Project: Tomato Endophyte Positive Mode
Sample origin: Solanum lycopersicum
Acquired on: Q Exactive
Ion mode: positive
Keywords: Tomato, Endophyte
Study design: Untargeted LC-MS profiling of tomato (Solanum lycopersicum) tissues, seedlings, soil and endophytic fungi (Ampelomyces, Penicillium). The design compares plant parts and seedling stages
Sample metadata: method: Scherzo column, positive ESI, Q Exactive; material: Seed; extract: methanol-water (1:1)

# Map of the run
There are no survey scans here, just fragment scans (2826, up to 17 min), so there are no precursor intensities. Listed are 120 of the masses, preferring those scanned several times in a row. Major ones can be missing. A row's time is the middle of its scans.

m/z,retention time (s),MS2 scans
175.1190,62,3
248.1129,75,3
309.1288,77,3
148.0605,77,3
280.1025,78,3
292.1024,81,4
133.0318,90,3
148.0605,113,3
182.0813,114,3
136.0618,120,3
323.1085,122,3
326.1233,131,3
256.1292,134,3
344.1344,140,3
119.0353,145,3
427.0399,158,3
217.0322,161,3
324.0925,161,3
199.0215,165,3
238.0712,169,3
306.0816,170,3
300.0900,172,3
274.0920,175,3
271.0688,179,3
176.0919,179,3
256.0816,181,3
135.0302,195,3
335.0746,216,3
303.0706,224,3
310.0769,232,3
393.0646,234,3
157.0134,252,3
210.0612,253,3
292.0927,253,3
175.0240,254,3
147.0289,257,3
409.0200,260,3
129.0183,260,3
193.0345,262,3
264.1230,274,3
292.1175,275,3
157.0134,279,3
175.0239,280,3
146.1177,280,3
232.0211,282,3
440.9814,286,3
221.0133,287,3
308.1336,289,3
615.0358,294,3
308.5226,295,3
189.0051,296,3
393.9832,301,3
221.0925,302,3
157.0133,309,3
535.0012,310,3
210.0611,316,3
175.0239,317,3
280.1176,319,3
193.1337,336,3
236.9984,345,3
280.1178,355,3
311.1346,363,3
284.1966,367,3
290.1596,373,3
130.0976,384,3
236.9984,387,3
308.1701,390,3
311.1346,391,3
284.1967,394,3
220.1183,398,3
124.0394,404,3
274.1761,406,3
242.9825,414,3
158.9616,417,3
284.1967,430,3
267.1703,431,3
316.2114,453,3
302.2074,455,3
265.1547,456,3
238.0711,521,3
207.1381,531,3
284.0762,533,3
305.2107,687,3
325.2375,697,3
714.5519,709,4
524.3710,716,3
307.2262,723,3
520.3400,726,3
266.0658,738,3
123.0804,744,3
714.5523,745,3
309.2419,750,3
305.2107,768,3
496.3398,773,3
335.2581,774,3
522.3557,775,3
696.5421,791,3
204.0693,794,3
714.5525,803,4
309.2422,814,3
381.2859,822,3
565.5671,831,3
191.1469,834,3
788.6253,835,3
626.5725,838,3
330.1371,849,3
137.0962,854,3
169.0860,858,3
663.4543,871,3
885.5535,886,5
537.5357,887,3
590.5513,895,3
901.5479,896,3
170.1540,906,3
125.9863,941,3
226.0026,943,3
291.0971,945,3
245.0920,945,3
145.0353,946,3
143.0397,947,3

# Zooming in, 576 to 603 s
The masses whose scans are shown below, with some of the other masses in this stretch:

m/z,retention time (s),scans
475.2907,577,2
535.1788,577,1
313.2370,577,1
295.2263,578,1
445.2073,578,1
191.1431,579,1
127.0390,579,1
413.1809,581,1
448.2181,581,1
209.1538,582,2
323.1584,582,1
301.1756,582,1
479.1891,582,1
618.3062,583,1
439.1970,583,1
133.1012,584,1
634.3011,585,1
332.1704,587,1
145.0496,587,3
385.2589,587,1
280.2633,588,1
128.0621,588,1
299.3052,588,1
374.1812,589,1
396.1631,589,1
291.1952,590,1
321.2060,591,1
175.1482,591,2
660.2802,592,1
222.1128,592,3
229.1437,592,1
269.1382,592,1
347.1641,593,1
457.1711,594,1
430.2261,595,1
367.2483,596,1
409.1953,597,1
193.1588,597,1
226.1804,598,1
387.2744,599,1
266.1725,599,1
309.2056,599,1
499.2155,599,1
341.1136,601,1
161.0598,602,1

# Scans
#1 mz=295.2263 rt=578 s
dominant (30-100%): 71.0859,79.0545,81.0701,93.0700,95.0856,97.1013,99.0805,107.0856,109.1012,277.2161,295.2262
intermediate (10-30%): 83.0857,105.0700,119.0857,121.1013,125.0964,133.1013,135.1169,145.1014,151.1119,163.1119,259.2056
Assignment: The ion is C18H31O3+.
Assigned peaks: 295.2262: C18H31O3+ (precursor); 277.2161: C18H29O2+ loss of H2O; 259.2056: C18H27O+ loss of 2 H2O; 163.1119: C11H15O+; 151.1119: C10H15O+; 145.1014: C11H13+; 135.1169: C10H15+; 133.1013: C10H13+; 125.0964: C8H13O+; 121.1013: C9H13+; 119.0857: C9H11+; 109.1012: C8H13+; 107.0856: C8H11+; 105.0700: C8H9+; 99.0805: C6H11O+; 97.1013: C7H13+; 95.0856: C7H11+; 93.0700: C7H9+; 83.0857: C6H11+; 81.0701: C6H9+; 79.0545: C6H7+; 71.0859: C5H11+

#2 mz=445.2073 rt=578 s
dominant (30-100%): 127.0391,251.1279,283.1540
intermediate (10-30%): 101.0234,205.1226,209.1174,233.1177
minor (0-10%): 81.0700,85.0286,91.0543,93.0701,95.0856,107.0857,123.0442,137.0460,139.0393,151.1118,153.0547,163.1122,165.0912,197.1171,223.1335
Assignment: Ion C21H33O10+, likely [M+H]+ of C21H32O10; structure open.
Assigned peaks: 283.1540: C15H23O5+; 251.1279: C14H19O4+; 233.1177: C14H17O3+; 223.1335: C13H19O3+; 209.1174: C12H17O3+; 205.1226: C13H17O2+; 197.1171: C11H17O3+; 165.0912: C10H13O2+; 163.1122: C11H15O+; 153.0547: C8H9O3+; 151.1118: C10H15O+; 139.0393: C7H7O3+; 127.0391: C6H7O3+; 123.0442: C7H7O2+; 107.0857: C8H11+; 101.0234: C4H5O3+; 95.0856: C7H11+; 93.0701: C7H9+; 91.0543: C7H7+; 85.0286: C4H5O2+; 81.0700: C6H9+

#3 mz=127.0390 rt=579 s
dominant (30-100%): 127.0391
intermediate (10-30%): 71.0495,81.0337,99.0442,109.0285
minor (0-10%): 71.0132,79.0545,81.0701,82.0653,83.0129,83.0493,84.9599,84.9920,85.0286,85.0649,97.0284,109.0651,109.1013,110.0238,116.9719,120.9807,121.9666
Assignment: The ion is C6H7O3+.
Assigned peaks: 127.0391: C6H7O3+ (precursor); 109.0285: C6H5O2+ loss of H2O; 99.0442: C5H7O2+ loss of CO; 97.0284: C5H5O2+ loss of CH2O; 85.0286: C4H5O2+ loss of C2H2O; 84.9920: C3HO3+ loss of C3H6; 83.0493: C5H7O+ loss of CO2; 81.0337: C5H5O+ loss of CH2O2; 71.0495: C4H7O+ loss of C2O2

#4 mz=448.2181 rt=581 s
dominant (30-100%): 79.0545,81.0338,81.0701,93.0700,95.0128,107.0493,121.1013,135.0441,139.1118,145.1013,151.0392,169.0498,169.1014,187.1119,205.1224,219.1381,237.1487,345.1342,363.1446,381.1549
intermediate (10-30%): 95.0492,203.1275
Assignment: Ion C20H34NO10+, likely [M+NH4]+ of C20H30O10; structure open.
Assigned peaks: 381.1549: C19H25O8+; 363.1446: C19H23O7+; 345.1342: C19H21O6+; 237.1487: C14H21O3+; 219.1381: C14H19O2+; 205.1224: C13H17O2+; 203.1275: C10H19O4+; 187.1119: C13H15O+; 169.1014: C13H13+; 169.0498: C8H9O4+; 151.0392: C8H7O3+; 145.1013: C11H13+; 139.1118: C9H15O+; 135.0441: C8H7O2+; 121.1013: C9H13+; 107.0493: C7H7O+; 95.0492: C6H7O+; 95.0128: C5H3O2+; 93.0700: C7H9+; 81.0701: C6H9+; 81.0338: C5H5O+; 79.0545: C6H7+

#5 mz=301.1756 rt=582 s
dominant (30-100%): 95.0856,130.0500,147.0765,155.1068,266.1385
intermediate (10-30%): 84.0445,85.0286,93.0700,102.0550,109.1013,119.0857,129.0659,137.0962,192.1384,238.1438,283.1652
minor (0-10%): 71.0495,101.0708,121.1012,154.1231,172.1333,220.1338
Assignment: Ion C14H25N2O5+, likely [M+H]+ of C14H24N2O5; structure open.
Assigned peaks: 283.1652: C14H23N2O4+ loss of H2O; 266.1385: C14H20NO4+ loss of H2O + NH3; 238.1438: C13H20NO3+ loss of CH5NO2; 220.1338: C13H18NO2+; 192.1384: C12H18NO+; 172.1333: C9H18NO2+; 155.1068: C9H15O2+; 154.1231: C9H16NO+; 147.0765: C5H11N2O3+; 137.0962: C9H13O+; 130.0500: C5H8NO3+; 129.0659: C5H9N2O2+; 121.1012: C9H13+; 119.0857: C9H11+; 109.1013: C8H13+; 102.0550: C4H8NO2+; 101.0708: C4H9N2O+; 95.0856: C7H11+; 93.0700: C7H9+; 85.0286: C4H5O2+; 84.0445: C4H6NO+; 71.0495: C4H7O+

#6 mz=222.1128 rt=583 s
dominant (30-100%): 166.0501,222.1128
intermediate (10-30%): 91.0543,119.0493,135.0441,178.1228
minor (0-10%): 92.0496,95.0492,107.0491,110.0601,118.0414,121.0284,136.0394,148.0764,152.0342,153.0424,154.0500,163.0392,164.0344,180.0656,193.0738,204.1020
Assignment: Ion C12H16NO3+, likely [M+H]+ of C12H15NO3; structure open.
Assigned peaks: 222.1128: C12H16NO3+ (precursor); 180.0656: C9H10NO3+ loss of C3H6; 178.1228: C11H16NO+ loss of CO2; 166.0501: C8H8NO3+ loss of C4H8; 164.0344: C8H6NO3+ loss of C4H10; 163.0392: C9H7O3+ loss of C3H9N; 154.0500: C7H8NO3+ loss of C5H8; 136.0394: C7H6NO2+ loss of C5H10O; 135.0441: C8H7O2+ loss of C4H9NO; 119.0493: C8H7O+; 110.0601: C6H8NO+; 107.0491: C7H7O+; 95.0492: C6H7O+; 91.0543: C7H7+

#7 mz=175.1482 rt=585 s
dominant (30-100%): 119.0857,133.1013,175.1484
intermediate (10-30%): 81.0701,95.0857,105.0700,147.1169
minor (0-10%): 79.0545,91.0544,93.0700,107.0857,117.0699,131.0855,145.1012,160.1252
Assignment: The ion is C13H19+.
Structure candidates for C13H20O [M+H-H2O]+, most likely first: 2,5,5-trimethyl-1,3,6,7-tetrahydronaphthalen-2-ol, CC1(O)CC=C2C(=CCCC2(C)C)C1: 12%; CC1=CC2=CC(O)CC(C)(C)C2CC1 (in silico): 3%; none of these: 85%
Assigned peaks: 175.1484: C13H19+ (precursor); 147.1169: C11H15+ loss of C2H4; 133.1013: C10H13+ loss of C3H6; 119.0857: C9H11+ loss of C4H8; 107.0857: C8H11+ loss of C5H8; 105.0700: C8H9+ loss of C5H10; 95.0857: C7H11+ loss of C6H8; 93.0700: C7H9+ loss of C6H10; 91.0544: C7H7+ loss of C6H12; 81.0701: C6H9+ loss of C7H10

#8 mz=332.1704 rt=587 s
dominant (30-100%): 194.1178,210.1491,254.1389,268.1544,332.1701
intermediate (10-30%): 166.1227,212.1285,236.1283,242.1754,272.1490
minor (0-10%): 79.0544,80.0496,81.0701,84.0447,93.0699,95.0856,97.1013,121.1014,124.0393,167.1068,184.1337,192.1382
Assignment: The ion is C15H26NO7+. Class: Carboxylic acids and derivatives.
Assigned peaks: 332.1701: C15H26NO7+ (precursor); 272.1490: C13H22NO5+ loss of C2H4O2; 268.1544: C14H22NO4+ loss of CH2O2 + H2O; 254.1389: C13H20NO4+ loss of C2H6O3; 242.1754: C13H24NO3+ loss of C2H2O4; 236.1283: C13H18NO3+; 212.1285: C11H18NO3+; 210.1491: C12H20NO2+; 194.1178: C11H16NO2+; 192.1382: C12H18NO+; 184.1337: C10H18NO2+; 167.1068: C10H15O2+; 166.1227: C10H16NO+; 124.0393: C6H6NO2+; 121.1014: C9H13+; 97.1013: C7H13+; 95.0856: C7H11+; 93.0699: C7H9+; 84.0447: C4H6NO+; 81.0701: C6H9+; 80.0496: C5H6N+; 79.0544: C6H7+

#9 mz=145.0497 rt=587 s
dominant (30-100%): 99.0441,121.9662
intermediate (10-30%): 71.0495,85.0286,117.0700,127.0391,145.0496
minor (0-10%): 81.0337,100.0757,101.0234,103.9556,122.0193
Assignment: The ion is C6H9O4+.
Assigned peaks: 145.0496: C6H9O4+ (precursor); 127.0391: C6H7O3+ loss of H2O; 99.0441: C5H7O2+ loss of CH2O2; 85.0286: C4H5O2+ loss of C2H4O2; 81.0337: C5H5O+ loss of CH2O2 + H2O; 71.0495: C4H7O+ loss of C2H2O3

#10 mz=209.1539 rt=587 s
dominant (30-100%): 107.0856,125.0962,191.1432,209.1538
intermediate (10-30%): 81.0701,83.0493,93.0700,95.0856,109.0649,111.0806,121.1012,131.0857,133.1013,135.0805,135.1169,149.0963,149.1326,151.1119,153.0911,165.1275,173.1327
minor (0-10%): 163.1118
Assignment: The ion is C13H21O2+.
Assigned peaks: 209.1538: C13H21O2+ (precursor); 191.1432: C13H19O+ loss of H2O; 173.1327: C13H17+ loss of 2 H2O; 165.1275: C11H17O+ loss of C2H4O; 163.1118: C11H15O+ loss of C2H6O; 153.0911: C9H13O2+ loss of C4H8; 151.1119: C10H15O+ loss of C3H6O; 149.1326: C11H17+ loss of C2H4O2; 149.0963: C10H13O+ loss of C3H8O; 135.1169: C10H15+ loss of C3H6O2; 135.0805: C9H11O+ loss of C4H10O; 133.1013: C10H13+ loss of C3H8O2; 131.0857: C10H11+; 125.0962: C8H13O+ loss of C5H8O; 121.1012: C9H13+ loss of C4H8O2; 111.0806: C7H11O+ loss of C6H10O; 109.0649: C7H9O+; 107.0856: C8H11+; 95.0856: C7H11+; 93.0700: C7H9+; 83.0493: C5H7O+; 81.0701: C6H9+

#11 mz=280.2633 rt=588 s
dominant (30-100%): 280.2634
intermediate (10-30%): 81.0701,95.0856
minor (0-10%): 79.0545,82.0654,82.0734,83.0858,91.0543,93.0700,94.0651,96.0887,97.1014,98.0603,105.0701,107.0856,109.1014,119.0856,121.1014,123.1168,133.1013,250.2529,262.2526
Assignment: The ion is C18H34NO+.
Assigned peaks: 280.2634: C18H34NO+ (precursor); 262.2526: C18H32N+ loss of H2O; 250.2529: C17H32N+ loss of CH2O; 133.1013: C10H13+; 123.1168: C9H15+; 121.1014: C9H13+; 119.0856: C9H11+; 109.1014: C8H13+; 107.0856: C8H11+; 105.0701: C8H9+; 98.0603: C5H8NO+; 97.1014: C7H13+; 95.0856: C7H11+; 94.0651: C6H8N+; 93.0700: C7H9+; 91.0543: C7H7+; 83.0858: C6H11+; 82.0654: C5H8N+; 81.0701: C6H9+; 79.0545: C6H7+

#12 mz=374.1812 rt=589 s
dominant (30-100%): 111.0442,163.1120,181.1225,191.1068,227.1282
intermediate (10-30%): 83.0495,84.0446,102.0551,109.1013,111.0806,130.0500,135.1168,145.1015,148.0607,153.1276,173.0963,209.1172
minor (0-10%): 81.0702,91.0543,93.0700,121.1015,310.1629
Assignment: The ion is C17H28NO8+.
Assigned peaks: 227.1282: C12H19O4+; 209.1172: C12H17O3+; 191.1068: C12H15O2+; 181.1225: C11H17O2+; 173.0963: C12H13O+; 163.1120: C11H15O+; 153.1276: C10H17O+; 148.0607: C5H10NO4+; 145.1015: C11H13+; 135.1168: C10H15+; 130.0500: C5H8NO3+; 121.1015: C9H13+; 111.0806: C7H11O+; 111.0442: C6H7O2+; 109.1013: C8H13+; 102.0551: C4H8NO2+; 93.0700: C7H9+; 91.0543: C7H7+; 84.0446: C4H6NO+; 83.0495: C5H7O+; 81.0702: C6H9+

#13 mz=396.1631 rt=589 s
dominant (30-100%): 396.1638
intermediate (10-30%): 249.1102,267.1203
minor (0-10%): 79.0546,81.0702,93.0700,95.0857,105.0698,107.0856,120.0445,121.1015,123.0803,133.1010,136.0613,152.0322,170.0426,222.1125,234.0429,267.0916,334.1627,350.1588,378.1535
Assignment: Tentative composition C17H27NNaO8+.
Assigned peaks: 396.1638: C17H27NNaO8+ (precursor); 378.1535: C17H25NNaO7+ loss of H2O; 350.1588: C16H25NNaO6+ loss of CH2O2; 334.1627: C16H25NNaO5+ loss of CH2O3; 267.1203: C12H20NaO5+; 249.1102: C12H18NaO4+; 222.1125: C12H16NO3+; 120.0445: C7H6NO+; 107.0856: C8H11+; 93.0700: C7H9+; 81.0702: C6H9+

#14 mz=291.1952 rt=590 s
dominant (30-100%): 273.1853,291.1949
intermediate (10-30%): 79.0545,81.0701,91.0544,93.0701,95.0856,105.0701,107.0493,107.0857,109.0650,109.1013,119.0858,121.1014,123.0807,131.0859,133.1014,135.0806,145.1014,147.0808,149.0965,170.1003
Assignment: The ion is C18H27O3+.
Assigned peaks: 291.1949: C18H27O3+ (precursor); 273.1853: C18H25O2+ loss of H2O; 149.0965: C10H13O+; 147.0808: C10H11O+; 145.1014: C11H13+; 135.0806: C9H11O+; 133.1014: C10H13+; 131.0859: C10H11+; 123.0807: C8H11O+; 121.1014: C9H13+; 119.0858: C9H11+; 109.1013: C8H13+; 109.0650: C7H9O+; 107.0857: C8H11+; 107.0493: C7H7O+; 105.0701: C8H9+; 95.0856: C7H11+; 93.0701: C7H9+; 91.0544: C7H7+; 81.0701: C6H9+; 79.0545: C6H7+

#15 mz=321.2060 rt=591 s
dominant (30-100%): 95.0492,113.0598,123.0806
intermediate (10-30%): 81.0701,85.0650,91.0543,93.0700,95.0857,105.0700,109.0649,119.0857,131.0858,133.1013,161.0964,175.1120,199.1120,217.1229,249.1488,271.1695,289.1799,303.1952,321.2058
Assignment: Ion C19H29O4+, likely [M+H]+ of C19H28O4; structure open.
Assigned peaks: 321.2058: C19H29O4+ (precursor); 303.1952: C19H27O3+ loss of H2O; 289.1799: C18H25O3+ loss of CH4O; 271.1695: C18H23O2+; 249.1488: C15H21O3+ loss of C4H8O; 217.1229: C14H17O2+; 175.1120: C12H15O+; 161.0964: C11H13O+; 133.1013: C10H13+; 131.0858: C10H11+; 123.0806: C8H11O+; 119.0857: C9H11+; 113.0598: C6H9O2+; 109.0649: C7H9O+; 105.0700: C8H9+; 95.0857: C7H11+; 95.0492: C6H7O+; 93.0700: C7H9+; 91.0543: C7H7+; 85.0650: C5H9O+; 81.0701: C6H9+

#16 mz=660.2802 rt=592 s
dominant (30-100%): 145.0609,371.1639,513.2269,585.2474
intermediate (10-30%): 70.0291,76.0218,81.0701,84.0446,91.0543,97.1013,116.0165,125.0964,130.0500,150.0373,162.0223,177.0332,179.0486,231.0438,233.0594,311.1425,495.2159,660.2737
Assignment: Tentative composition C29H46N3O12S+.
Assigned peaks: 660.2737: C29H46N3O12S+ (precursor); 585.2474: C27H41N2O10S+ loss of C2H5NO2; 513.2269: C24H37N2O8S+; 495.2159: C24H35N2O7S+; 371.1639: C17H27N2O5S+; 162.0223: C5H8NO3S+; 150.0373: C8H8NS+; 145.0609: C5H9N2O3+; 130.0500: C5H8NO3+; 125.0964: C8H13O+; 116.0165: C4H6NOS+; 97.1013: C7H13+; 91.0543: C7H7+; 84.0446: C4H6NO+; 81.0701: C6H9+; 76.0218: C2H6NS+; 70.0291: C3H4NO+

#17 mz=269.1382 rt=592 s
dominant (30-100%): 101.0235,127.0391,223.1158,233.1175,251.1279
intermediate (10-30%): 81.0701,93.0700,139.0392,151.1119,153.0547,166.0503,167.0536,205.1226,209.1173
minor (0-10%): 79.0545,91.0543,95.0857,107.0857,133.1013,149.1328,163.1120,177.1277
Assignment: The ion is C14H21O5+.
Assigned peaks: 251.1279: C14H19O4+ loss of H2O; 233.1175: C14H17O3+ loss of 2 H2O; 209.1173: C12H17O3+ loss of C2H4O2; 205.1226: C13H17O2+ loss of CH2O2 + H2O; 177.1277: C12H17O+ loss of C2H4O4; 163.1120: C11H15O+; 153.0547: C8H9O3+; 151.1119: C10H15O+; 149.1328: C11H17+; 139.0392: C7H7O3+; 133.1013: C10H13+; 127.0391: C6H7O3+; 107.0857: C8H11+; 101.0235: C4H5O3+; 95.0857: C7H11+; 93.0700: C7H9+; 91.0543: C7H7+; 81.0701: C6H9+; 79.0545: C6H7+

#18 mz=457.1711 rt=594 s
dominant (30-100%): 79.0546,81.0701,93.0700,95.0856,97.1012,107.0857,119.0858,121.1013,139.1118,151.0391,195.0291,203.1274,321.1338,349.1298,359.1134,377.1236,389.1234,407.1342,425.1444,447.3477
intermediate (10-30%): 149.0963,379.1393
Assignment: Tentative composition C21H29O11+.
Assigned peaks: 425.1444: C20H25O10+ loss of CH4O; 407.1342: C20H23O9+; 389.1234: C20H21O8+; 379.1393: C19H23O8+ loss of C2H6O3; 377.1236: C19H21O8+; 359.1134: C19H19O7+; 349.1298: C18H21O7+; 321.1338: C17H21O6+; 203.1274: C10H19O4+; 195.0291: C9H7O5+; 151.0391: C8H7O3+; 149.0963: C10H13O+; 139.1118: C9H15O+; 121.1013: C9H13+; 119.0858: C9H11+; 107.0857: C8H11+; 97.1012: C7H13+; 95.0856: C7H11+; 93.0700: C7H9+; 81.0701: C6H9+; 79.0546: C6H7+

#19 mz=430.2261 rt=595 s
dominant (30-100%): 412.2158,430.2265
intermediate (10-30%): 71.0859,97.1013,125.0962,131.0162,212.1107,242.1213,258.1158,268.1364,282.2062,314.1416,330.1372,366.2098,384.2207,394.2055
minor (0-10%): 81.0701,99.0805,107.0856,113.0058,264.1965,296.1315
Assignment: Ion C21H36NO6S+, likely [M+H]+ of C21H35NO6S; structure open.
Assigned peaks: 430.2265: C21H36NO6S+ (precursor); 412.2158: C21H34NO5S+ loss of H2O; 394.2055: C21H32NO4S+ loss of 2 H2O; 384.2207: C20H34NO4S+ loss of CH2O2; 366.2098: C20H32NO3S+ loss of CH2O2 + H2O; 330.1372: C15H24NO5S+; 314.1416: C15H24NO4S+; 296.1315: C15H22NO3S+; 282.2062: C16H28NO3+; 268.1364: C14H22NO2S+; 264.1965: C16H26NO2+; 258.1158: C12H20NO3S+; 242.1213: C12H20NO2S+; 212.1107: C11H18NOS+; 131.0162: C5H7O2S+; 125.0962: C8H13O+; 113.0058: C5H5OS+; 107.0856: C8H11+; 99.0805: C6H11O+; 97.1013: C7H13+; 81.0701: C6H9+; 71.0859: C5H11+

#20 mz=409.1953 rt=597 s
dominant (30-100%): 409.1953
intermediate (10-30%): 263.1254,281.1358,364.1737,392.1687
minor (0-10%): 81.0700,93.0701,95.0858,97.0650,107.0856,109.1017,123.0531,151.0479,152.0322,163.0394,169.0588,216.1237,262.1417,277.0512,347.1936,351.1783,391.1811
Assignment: Ion C18H30N2NaO7+, likely [M+Na]+ of C18H30N2O7; structure open.
Assigned peaks: 409.1953: C18H30N2NaO7+ (precursor); 392.1687: C18H27NNaO7+ loss of NH3; 364.1737: C17H27NNaO6+ loss of CH3NO; 351.1783: C17H28NaO6+ loss of CH2N2O; 347.1936: C17H28N2NaO4+ loss of CH2O3; 263.1254: C13H20NaO4+; 262.1417: C13H21NNaO3+; 169.0588: C5H10N2NaO3+; 163.0394: C9H7O3+; 152.0322: C5H7NNaO3+; 151.0479: C5H8N2NaO2+; 123.0531: C4H8N2NaO+; 109.1017: C8H13+; 95.0858: C7H11+; 81.0700: C6H9+

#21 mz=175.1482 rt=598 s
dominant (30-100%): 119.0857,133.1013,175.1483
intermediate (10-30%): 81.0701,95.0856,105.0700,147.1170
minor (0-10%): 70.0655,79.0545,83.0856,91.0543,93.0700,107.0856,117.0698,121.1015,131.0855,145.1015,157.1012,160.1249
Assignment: The ion is C13H19+.
Structure candidates for C13H20O [M+H-H2O]+, most likely first: 2,5,5-trimethyl-1,3,6,7-tetrahydronaphthalen-2-ol, CC1(O)CC=C2C(=CCCC2(C)C)C1: 12%; CC1=CC2=CC(O)CC(C)(C)C2CC1 (in silico): 3%; none of these: 85%
Assigned peaks: 175.1483: C13H19+ (precursor); 147.1170: C11H15+ loss of C2H4; 145.1015: C11H13+ loss of C2H6; 133.1013: C10H13+ loss of C3H6; 131.0855: C10H11+ loss of C3H8; 119.0857: C9H11+ loss of C4H8; 107.0856: C8H11+ loss of C5H8; 105.0700: C8H9+ loss of C5H10; 95.0856: C7H11+ loss of C6H8; 93.0700: C7H9+ loss of C6H10; 91.0543: C7H7+ loss of C6H12; 81.0701: C6H9+ loss of C7H10

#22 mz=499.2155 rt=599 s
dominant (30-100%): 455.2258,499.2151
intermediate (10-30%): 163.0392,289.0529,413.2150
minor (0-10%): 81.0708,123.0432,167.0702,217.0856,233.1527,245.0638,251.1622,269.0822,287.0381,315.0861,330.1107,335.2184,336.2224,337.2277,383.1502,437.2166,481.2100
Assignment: Ion C22H36NaO11+, likely [M+Na]+ of C22H36O11; structure open.
Assigned peaks: 499.2151: C22H36NaO11+ (precursor); 455.2258: C21H36NaO9+ loss of CO2; 413.2150: C19H34NaO8+ loss of C3H2O3; 289.0529: C9H14NaO9+; 287.0381: C9H12NaO9+; 251.1622: C13H24NaO3+; 245.0638: C8H14NaO7+; 167.0702: C9H11O3+; 163.0392: C9H7O3+

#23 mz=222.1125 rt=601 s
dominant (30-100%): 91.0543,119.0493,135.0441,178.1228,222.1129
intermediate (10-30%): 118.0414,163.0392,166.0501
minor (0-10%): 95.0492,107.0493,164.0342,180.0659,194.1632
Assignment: The ion is C12H16NO3+.
Assigned peaks: 222.1129: C12H16NO3+ (precursor); 180.0659: C9H10NO3+ loss of C3H6; 178.1228: C11H16NO+ loss of CO2; 166.0501: C8H8NO3+ loss of C4H8; 163.0392: C9H7O3+ loss of C3H9N; 135.0441: C8H7O2+ loss of C4H9NO; 119.0493: C8H7O+; 118.0414: C8H6O+•; 107.0493: C7H7O+; 91.0543: C7H7+

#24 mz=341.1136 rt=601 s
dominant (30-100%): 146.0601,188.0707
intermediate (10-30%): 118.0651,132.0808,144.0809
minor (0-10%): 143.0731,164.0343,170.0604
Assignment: Ion C18H17N2O5+, likely [M+H]+ of C18H16N2O5; structure open.
Structure candidates for C18H16N2O5 [M+H]+, most likely first: O=C(O)c1ccc(O)c(NC(Cc2c[nH]c3ccccc23)C(=O)O)c1: 21%; none of these: 79%
Assigned peaks: 188.0707: C11H10NO2+; 170.0604: C11H8NO+; 164.0343: C8H6NO3+; 146.0601: C9H8NO+; 144.0809: C10H10N+; 132.0808: C9H10N+; 118.0651: C8H8N+

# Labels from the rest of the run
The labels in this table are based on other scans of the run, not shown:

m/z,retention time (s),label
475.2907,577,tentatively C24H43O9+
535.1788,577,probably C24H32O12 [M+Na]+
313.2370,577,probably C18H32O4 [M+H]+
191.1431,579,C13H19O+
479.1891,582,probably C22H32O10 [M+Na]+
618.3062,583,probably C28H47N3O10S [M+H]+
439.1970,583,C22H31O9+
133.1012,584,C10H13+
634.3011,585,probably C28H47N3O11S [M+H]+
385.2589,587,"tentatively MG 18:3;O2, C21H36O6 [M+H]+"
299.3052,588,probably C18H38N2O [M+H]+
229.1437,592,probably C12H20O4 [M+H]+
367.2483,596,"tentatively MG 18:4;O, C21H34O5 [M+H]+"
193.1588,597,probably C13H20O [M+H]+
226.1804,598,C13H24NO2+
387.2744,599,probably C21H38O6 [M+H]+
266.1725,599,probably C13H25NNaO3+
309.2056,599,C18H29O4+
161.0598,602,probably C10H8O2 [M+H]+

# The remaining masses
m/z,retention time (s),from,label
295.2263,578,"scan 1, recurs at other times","C18H31O3+ (perhaps background, or a peak's tail)"
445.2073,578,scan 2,probably C21H32O10 [M+H]+
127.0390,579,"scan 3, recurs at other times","C6H7O3+ (perhaps background, or a peak's tail)"
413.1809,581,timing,probably [M+H-H2O]+ of the molecule that gives 448.2181 (C20H30O10)
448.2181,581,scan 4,probably C20H30O10 [M+NH4]+
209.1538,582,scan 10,C13H21O2+
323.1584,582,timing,probably [M+Na]+ of the molecule that gives 301.1756 (C14H24N2O5)
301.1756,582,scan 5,probably C14H24N2O5 [M+H]+
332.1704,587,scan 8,C15H26NO7+
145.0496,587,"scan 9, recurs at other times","C6H9O4+ (perhaps background, or a peak's tail)"
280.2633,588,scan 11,C18H34NO+
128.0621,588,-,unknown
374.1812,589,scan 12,C17H28NO8+
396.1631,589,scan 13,tentatively C17H27NNaO8+
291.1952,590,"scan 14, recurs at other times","C18H27O3+ (perhaps background, or a peak's tail)"
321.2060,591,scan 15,probably C19H28O4 [M+H]+
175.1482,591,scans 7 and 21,C13H19+
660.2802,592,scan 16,tentatively C29H46N3O12S+
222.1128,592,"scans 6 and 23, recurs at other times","probably C12H15NO3 [M+H]+ (perhaps background, or a peak's tail)"
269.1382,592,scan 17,C14H21O5+
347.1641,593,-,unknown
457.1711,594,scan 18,tentatively C21H29O11+
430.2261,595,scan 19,probably C21H35NO6S [M+H]+
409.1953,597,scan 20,probably C18H30N2O7 [M+Na]+
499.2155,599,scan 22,probably C22H36O11 [M+Na]+
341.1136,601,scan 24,probably C18H16N2O5 [M+H]+

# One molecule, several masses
- At 581 s, 2 masses probably come from one molecule, C20H30O10: 448.2181 [M+NH4]+ and 413.1809 [M+H-H2O]+.
- At 582 s, 2 masses probably come from one molecule, C14H24N2O5: 301.1756 [M+H]+ and 323.1584 [M+Na]+.